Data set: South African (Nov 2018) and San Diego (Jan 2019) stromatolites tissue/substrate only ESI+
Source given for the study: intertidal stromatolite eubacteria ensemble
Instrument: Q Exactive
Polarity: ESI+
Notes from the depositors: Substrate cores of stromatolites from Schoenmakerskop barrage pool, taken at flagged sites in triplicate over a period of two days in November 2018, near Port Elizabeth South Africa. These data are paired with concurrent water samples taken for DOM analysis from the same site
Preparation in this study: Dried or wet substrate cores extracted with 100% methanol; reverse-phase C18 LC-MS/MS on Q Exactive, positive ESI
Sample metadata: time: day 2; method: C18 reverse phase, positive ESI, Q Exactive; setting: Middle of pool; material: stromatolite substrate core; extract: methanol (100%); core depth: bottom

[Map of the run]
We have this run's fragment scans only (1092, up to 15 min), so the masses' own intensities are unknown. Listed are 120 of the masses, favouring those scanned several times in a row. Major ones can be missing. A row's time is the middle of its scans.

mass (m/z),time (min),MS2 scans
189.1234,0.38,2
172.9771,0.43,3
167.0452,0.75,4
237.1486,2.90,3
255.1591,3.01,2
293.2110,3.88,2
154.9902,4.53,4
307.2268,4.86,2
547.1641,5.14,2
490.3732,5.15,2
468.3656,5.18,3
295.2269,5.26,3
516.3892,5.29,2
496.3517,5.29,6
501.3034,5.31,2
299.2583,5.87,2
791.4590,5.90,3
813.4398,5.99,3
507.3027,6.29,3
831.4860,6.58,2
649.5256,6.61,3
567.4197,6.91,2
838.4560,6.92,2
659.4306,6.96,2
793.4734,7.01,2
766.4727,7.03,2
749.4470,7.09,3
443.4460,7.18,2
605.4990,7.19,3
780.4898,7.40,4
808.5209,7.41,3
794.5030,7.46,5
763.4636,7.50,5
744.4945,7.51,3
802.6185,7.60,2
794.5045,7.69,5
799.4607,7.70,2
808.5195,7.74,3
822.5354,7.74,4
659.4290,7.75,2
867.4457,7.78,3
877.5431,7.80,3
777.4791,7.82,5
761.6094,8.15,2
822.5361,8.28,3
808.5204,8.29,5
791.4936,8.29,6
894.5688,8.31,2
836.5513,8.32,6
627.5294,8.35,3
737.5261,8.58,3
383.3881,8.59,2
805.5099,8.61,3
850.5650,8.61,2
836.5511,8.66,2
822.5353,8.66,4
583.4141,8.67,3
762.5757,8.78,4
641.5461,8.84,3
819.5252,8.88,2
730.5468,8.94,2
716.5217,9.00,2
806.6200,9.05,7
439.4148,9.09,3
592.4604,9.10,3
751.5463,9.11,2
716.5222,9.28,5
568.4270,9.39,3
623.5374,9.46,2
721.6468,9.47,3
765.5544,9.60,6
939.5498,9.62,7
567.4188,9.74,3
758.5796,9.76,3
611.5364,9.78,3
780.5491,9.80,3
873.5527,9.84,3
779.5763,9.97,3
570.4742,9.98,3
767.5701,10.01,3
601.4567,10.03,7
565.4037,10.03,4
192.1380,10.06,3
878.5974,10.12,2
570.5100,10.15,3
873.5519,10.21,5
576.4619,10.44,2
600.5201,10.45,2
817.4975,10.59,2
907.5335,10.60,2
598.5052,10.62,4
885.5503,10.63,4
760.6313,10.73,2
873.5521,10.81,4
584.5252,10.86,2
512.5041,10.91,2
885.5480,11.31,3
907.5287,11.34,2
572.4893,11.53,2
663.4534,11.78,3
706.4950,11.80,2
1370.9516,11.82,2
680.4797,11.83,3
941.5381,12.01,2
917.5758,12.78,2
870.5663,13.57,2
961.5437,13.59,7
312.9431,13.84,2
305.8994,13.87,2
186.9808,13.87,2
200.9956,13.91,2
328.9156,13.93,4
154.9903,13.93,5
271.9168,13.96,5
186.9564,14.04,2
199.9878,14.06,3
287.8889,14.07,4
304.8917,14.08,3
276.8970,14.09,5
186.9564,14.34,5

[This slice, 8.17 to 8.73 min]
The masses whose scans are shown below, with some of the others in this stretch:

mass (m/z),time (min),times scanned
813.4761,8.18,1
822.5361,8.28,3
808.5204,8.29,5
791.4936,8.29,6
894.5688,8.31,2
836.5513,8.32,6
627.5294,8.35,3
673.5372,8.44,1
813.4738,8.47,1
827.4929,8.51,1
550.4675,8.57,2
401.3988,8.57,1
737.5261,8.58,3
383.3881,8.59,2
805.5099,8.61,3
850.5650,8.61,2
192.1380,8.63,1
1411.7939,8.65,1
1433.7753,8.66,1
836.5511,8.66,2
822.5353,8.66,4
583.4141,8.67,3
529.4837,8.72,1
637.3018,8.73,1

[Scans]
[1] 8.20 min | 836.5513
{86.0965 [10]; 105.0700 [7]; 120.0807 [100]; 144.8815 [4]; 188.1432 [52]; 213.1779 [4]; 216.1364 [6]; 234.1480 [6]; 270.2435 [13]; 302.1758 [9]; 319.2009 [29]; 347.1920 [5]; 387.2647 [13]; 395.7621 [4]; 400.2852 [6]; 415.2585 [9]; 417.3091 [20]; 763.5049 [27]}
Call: Small ions: 120.0807 C8H10N+, 105.0700 C8H9+, 86.0965 C5H12N+. Often a marker: 120.0807 (phenylalanine immonium); isomers are possible. No formula scored well. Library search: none.

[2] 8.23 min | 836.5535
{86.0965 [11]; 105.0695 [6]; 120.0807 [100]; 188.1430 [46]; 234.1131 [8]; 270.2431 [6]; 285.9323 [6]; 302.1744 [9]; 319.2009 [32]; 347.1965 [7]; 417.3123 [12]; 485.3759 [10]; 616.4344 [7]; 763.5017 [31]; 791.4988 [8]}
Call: Small ions: 120.0807 C8H10N+, 105.0695 C8H9+, 86.0965 C5H12N+. Often a marker: 120.0807 (phenylalanine immonium); isomers are possible. No formula scored well. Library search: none.

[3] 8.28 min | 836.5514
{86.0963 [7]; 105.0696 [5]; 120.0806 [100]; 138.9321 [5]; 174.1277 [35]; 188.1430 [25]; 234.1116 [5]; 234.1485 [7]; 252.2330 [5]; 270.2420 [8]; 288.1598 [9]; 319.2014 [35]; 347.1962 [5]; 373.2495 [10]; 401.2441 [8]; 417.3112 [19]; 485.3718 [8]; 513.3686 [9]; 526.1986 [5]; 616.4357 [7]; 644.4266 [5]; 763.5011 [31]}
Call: Small ions: 174.1277 C12H16N+, 120.0806 C8H10N+, 105.0696 C8H9+, 86.0963 C5H12N+. Often a marker: 120.0806 (phenylalanine immonium); isomers are possible. No formula scored well. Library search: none.

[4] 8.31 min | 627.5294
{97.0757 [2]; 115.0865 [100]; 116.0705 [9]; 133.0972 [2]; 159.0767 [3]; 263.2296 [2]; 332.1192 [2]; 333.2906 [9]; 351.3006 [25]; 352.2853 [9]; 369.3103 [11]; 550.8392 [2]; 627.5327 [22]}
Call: Ion C36H71N2O6+, likely [M+H]+ of C36H70N2O6; structure open. (p = 0.90). Likely class: Carboxylic acids and derivatives.
Peak assignments: 627.5327 C36H71N2O6+ (precursor); 369.3103 C21H41N2O3+; 352.2853 C21H38NO3+; 351.3006 C21H39N2O2+; 333.2906 C21H37N2O+; 116.0705 C5H10NO2+; 115.0865 C5H11N2O+

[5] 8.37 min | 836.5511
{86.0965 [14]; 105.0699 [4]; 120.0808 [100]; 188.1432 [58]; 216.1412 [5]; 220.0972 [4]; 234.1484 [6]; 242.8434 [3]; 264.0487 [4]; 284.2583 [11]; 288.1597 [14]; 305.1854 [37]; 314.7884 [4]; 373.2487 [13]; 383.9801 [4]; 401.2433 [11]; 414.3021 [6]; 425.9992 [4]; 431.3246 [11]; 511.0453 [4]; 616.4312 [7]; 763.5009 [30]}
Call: Small ions: 120.0808 C8H10N+, 86.0965 C5H12N+. Often a marker: 120.0808 (phenylalanine immonium); isomers are possible. No formula scored well. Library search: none.

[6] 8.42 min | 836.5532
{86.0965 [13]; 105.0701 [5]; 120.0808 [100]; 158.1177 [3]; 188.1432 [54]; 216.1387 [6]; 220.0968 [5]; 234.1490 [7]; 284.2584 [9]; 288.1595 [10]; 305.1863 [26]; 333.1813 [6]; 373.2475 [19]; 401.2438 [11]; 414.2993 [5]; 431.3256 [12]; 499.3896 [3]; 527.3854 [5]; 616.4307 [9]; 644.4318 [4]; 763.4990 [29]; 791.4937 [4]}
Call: Small ions: 120.0808 C8H10N+, 105.0701 C8H9+, 86.0965 C5H12N+. Often a marker: 120.0808 (phenylalanine immonium); isomers are possible. No formula scored well. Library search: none.

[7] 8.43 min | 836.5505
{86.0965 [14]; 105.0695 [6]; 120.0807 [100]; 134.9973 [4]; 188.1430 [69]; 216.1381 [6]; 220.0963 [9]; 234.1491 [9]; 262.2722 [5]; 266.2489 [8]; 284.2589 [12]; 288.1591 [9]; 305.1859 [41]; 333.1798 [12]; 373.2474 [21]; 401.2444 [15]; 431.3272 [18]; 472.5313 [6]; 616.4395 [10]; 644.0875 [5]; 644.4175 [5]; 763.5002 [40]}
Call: Small ions: 120.0807 C8H10N+, 105.0695 C8H9+, 86.0965 C5H12N+. Often a marker: 120.0807 (phenylalanine immonium); isomers are possible. No formula scored well. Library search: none.

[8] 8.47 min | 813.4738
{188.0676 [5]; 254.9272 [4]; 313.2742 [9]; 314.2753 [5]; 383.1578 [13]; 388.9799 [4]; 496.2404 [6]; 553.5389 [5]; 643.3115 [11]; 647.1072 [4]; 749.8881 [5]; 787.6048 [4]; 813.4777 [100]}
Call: Tentative composition C45H66N4NaO8+. This ion alone may not settle the call. (p = 0.57).
Peak assignments: 813.4777 C45H66N4NaO8+ (precursor); 643.3115 C34H44N4NaO7+; 496.2404 C25H35N3NaO6+; 313.2742 C19H37O3+; 188.0676 C9H11NNaO2+

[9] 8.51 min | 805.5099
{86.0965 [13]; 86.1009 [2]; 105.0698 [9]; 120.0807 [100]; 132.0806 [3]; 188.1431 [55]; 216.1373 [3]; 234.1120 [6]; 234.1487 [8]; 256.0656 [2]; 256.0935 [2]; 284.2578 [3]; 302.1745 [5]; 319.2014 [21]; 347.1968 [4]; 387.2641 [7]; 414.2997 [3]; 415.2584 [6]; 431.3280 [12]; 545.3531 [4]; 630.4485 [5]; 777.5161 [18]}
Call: Tentative composition C46H69N4O8+. (p = 0.64).
Peak assignments: 777.5161 C45H69N4O7+ (CO lost); 431.3280 C26H43N2O3+; 415.2584 C24H35N2O4+; 387.2641 C23H35N2O3+; 347.1968 C19H27N2O4+; 319.2014 C18H27N2O3+; 302.1745 C18H24NO3+; 234.1487 C14H20NO2+; 234.1120 C13H16NO3+; 188.1431 C13H18N+; 120.0807 C8H10N+; 105.0698 C8H9+; 86.0965 C5H12N+

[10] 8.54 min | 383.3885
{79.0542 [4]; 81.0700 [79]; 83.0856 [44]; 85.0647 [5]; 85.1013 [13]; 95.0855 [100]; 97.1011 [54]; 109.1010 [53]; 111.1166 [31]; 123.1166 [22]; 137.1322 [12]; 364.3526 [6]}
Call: The ion is C25H51O2+. (p = 0.99).
Peak assignments: 137.1322 C10H17+; 123.1166 C9H15+; 111.1166 C8H15+; 109.1010 C8H13+; 97.1011 C7H13+; 95.0855 C7H11+; 85.1013 C6H13+; 85.0647 C5H9O+; 83.0856 C6H11+; 81.0700 C6H9+; 79.0542 C6H7+

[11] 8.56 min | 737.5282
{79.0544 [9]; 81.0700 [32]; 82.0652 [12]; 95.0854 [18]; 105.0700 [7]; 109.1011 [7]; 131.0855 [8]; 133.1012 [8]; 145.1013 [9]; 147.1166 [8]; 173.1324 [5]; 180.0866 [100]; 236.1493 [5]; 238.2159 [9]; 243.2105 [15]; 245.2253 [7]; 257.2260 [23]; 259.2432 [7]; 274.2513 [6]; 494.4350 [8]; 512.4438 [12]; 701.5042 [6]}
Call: Small ions: 173.1324 C13H17+, 147.1166 C11H15+, 145.1013 C11H13+, 133.1012 C10H13+, 131.0855 C10H11+, 109.1011 C8H13+, 105.0700 C8H9+, 95.0854 C7H11+, 82.0652 C5H8N+, 81.0700 C6H9+, 79.0544 C6H7+. No formula scored well. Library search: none.

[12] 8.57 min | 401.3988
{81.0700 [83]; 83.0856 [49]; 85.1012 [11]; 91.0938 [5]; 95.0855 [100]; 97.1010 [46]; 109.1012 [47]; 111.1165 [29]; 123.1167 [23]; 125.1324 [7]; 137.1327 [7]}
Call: Ion C25H53O3+, likely [M+H]+ of C25H52O3; structure open. (p = 0.98). Likely class: Fatty Acyls.
Peak assignments: 137.1327 C10H17+; 125.1324 C9H17+; 123.1167 C9H15+; 111.1165 C8H15+; 109.1012 C8H13+; 97.1010 C7H13+; 95.0855 C7H11+; 85.1012 C6H13+; 83.0856 C6H11+; 81.0700 C6H9+

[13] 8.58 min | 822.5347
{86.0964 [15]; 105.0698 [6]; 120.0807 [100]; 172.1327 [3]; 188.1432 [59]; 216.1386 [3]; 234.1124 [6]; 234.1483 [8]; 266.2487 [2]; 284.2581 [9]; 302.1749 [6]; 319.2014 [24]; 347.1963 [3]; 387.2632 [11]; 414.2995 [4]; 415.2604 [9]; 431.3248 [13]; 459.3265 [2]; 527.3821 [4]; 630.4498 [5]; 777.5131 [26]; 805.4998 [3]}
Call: Precursor loses CH3NO to 777.5131. Small ions: 120.0807 C8H10N+, 105.0698 C8H9+, 86.0964 C5H12N+. Often a marker: 120.0807 (phenylalanine immonium); isomers are possible. No formula scored well. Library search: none.

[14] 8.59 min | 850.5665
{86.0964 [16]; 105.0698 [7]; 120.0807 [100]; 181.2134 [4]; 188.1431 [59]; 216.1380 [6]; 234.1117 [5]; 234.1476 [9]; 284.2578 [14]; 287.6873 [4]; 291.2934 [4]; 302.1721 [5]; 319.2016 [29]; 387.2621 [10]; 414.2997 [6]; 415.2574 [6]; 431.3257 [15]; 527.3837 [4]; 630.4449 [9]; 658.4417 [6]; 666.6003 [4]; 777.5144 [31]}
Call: Small ions: 120.0807 C8H10N+, 105.0698 C8H9+, 86.0964 C5H12N+. Often a marker: 120.0807 (phenylalanine immonium), 86.0964 (leucine or isoleucine immonium); isomers are possible. No formula scored well. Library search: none.

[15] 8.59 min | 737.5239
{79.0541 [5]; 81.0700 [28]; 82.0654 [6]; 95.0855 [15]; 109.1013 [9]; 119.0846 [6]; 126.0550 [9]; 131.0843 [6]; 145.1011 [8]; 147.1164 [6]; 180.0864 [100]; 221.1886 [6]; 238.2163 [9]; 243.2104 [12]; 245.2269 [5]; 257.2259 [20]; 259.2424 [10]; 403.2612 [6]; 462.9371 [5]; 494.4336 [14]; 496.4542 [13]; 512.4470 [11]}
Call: Small ions: 147.1164 C11H15+, 145.1011 C11H13+, 126.0550 C6H8NO2+, 119.0846 C9H11+, 109.1013 C8H13+, 95.0855 C7H11+, 82.0654 C5H8N+, 81.0700 C6H9+, 79.0541 C6H7+. No formula scored well. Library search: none.

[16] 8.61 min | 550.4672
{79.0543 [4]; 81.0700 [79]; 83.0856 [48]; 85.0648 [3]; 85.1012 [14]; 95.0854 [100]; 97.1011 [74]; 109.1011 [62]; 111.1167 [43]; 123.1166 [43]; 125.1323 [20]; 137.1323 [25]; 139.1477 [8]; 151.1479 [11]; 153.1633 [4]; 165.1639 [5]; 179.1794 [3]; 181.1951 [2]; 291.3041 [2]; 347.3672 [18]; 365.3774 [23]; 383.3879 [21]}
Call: Ion C30H64NO7+, likely [M+NH4]+ of C30H60O7; structure open. (p = 0.97). Likely class: Fatty Acyls.
Peak assignments: 383.3879 C25H51O2+; 165.1639 C12H21+; 151.1479 C11H19+; 139.1477 C10H19+; 137.1323 C10H17+; 125.1323 C9H17+; 123.1166 C9H15+; 111.1167 C8H15+; 109.1011 C8H13+; 97.1011 C7H13+; 95.0854 C7H11+; 85.1012 C6H13+; 83.0856 C6H11+; 81.0700 C6H9+

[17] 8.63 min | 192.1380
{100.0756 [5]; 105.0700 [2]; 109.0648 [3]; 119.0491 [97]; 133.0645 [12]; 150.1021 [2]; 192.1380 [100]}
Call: [M+H]+ of DEET (C12H17NO); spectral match. CCN(CC)C(=O)c1cccc(C)c1. (Benzenoids > Benzene and substituted derivatives).
Peak assignments: 192.1380 C12H18NO+ (precursor); 133.0645 C9H9O+ (C3H9N lost); 119.0491 C8H7O+ (*C(=O)c1cccc(C)c1); 109.0648 C7H9O+ (C5H9N lost); 105.0700 C8H9+ (C4H9NO lost); 100.0756 C5H10NO+ (*C(=O)N(CC)CC)

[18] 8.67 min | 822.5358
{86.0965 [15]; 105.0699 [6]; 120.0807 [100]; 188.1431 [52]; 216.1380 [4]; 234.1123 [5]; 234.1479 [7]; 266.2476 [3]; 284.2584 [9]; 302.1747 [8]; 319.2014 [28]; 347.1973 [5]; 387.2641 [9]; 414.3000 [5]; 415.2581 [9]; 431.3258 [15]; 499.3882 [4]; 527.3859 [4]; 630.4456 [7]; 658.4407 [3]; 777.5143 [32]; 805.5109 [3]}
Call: Precursor loses CH3NO to 777.5143. Small ions: 120.0807 C8H10N+, 105.0699 C8H9+, 86.0965 C5H12N+. Often a marker: 120.0807 (phenylalanine immonium); isomers are possible. No formula scored well. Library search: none.

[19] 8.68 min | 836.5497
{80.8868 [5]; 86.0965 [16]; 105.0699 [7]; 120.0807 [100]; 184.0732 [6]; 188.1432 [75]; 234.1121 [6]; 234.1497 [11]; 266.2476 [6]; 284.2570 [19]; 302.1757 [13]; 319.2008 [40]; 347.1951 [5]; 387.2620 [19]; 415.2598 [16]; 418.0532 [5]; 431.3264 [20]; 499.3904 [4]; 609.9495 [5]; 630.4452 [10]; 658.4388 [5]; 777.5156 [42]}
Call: Small ions: 120.0807 C8H10N+, 105.0699 C8H9+, 86.0965 C5H12N+. Often a marker: 120.0807 (phenylalanine immonium); isomers are possible. No formula scored well. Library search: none.

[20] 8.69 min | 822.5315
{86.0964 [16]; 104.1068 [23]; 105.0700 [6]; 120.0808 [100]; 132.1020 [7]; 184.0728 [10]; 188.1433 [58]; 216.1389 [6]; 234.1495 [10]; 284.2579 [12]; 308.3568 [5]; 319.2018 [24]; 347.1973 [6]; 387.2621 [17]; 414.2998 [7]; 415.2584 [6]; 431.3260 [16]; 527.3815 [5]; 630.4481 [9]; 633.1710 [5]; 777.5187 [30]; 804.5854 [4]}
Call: Small ions: 132.1020 C6H14NO2+, 120.0808 C8H10N+, 105.0700 C8H9+, 104.1068 C5H14NO+, 86.0964 C5H12N+. Often a marker: 120.0808 (phenylalanine immonium), 104.1068 (choline); isomers are possible. No formula scored well. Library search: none.

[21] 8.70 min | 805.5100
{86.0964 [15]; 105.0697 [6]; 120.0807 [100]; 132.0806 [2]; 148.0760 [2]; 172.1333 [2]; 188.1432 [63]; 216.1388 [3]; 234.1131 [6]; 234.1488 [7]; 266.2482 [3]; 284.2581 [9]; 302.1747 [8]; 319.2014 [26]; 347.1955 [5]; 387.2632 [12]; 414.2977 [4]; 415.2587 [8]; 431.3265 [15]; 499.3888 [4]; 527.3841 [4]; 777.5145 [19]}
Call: Tentative composition C46H69N4O8+. (p = 0.64).
Peak assignments: 777.5145 C45H69N4O7+ (CO lost); 527.3841 C32H51N2O4+; 499.3888 C31H51N2O3+; 431.3265 C26H43N2O3+; 415.2587 C24H35N2O4+; 387.2632 C23H35N2O3+; 347.1955 C19H27N2O4+; 319.2014 C18H27N2O3+; 302.1747 C18H24NO3+; 284.2581 C17H34NO2+; 234.1488 C14H20NO2+; 234.1131 C13H16NO3+; 188.1432 C13H18N+; 120.0807 C8H10N+; 105.0697 C8H9+; 86.0964 C5H12N+

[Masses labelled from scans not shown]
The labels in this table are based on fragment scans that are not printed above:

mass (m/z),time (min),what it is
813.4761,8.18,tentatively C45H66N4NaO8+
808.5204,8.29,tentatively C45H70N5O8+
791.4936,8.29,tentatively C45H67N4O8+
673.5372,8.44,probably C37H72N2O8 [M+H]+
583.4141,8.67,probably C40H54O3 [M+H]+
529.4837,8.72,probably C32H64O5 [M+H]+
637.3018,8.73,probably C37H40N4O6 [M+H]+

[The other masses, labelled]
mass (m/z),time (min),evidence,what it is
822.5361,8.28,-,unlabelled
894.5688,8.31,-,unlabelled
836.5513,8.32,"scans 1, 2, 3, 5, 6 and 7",unlabelled
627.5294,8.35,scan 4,probably C36H70N2O6 [M+H]+
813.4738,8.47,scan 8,tentatively C45H66N4NaO8+
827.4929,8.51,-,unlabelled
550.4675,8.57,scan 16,probably C30H60O7 [M+NH4]+
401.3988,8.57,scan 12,probably C25H52O3 [M+H]+
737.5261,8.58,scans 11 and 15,unlabelled
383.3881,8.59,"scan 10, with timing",probably [M+H-H2O]+ of the molecule that gives 401.3988 (C25H52O3)
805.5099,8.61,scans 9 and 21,tentatively C46H69N4O8+
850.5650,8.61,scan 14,unlabelled
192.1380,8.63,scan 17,"putatively DEET, C12H17NO [M+H]+"
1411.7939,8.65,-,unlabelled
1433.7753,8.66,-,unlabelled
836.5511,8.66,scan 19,unlabelled
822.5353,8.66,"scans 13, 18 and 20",unlabelled

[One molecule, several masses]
- At 8.57 min, 2 masses probably come from one molecule, C25H52O3: 401.3988 [M+H]+ and 383.3881 [M+H-H2O]+.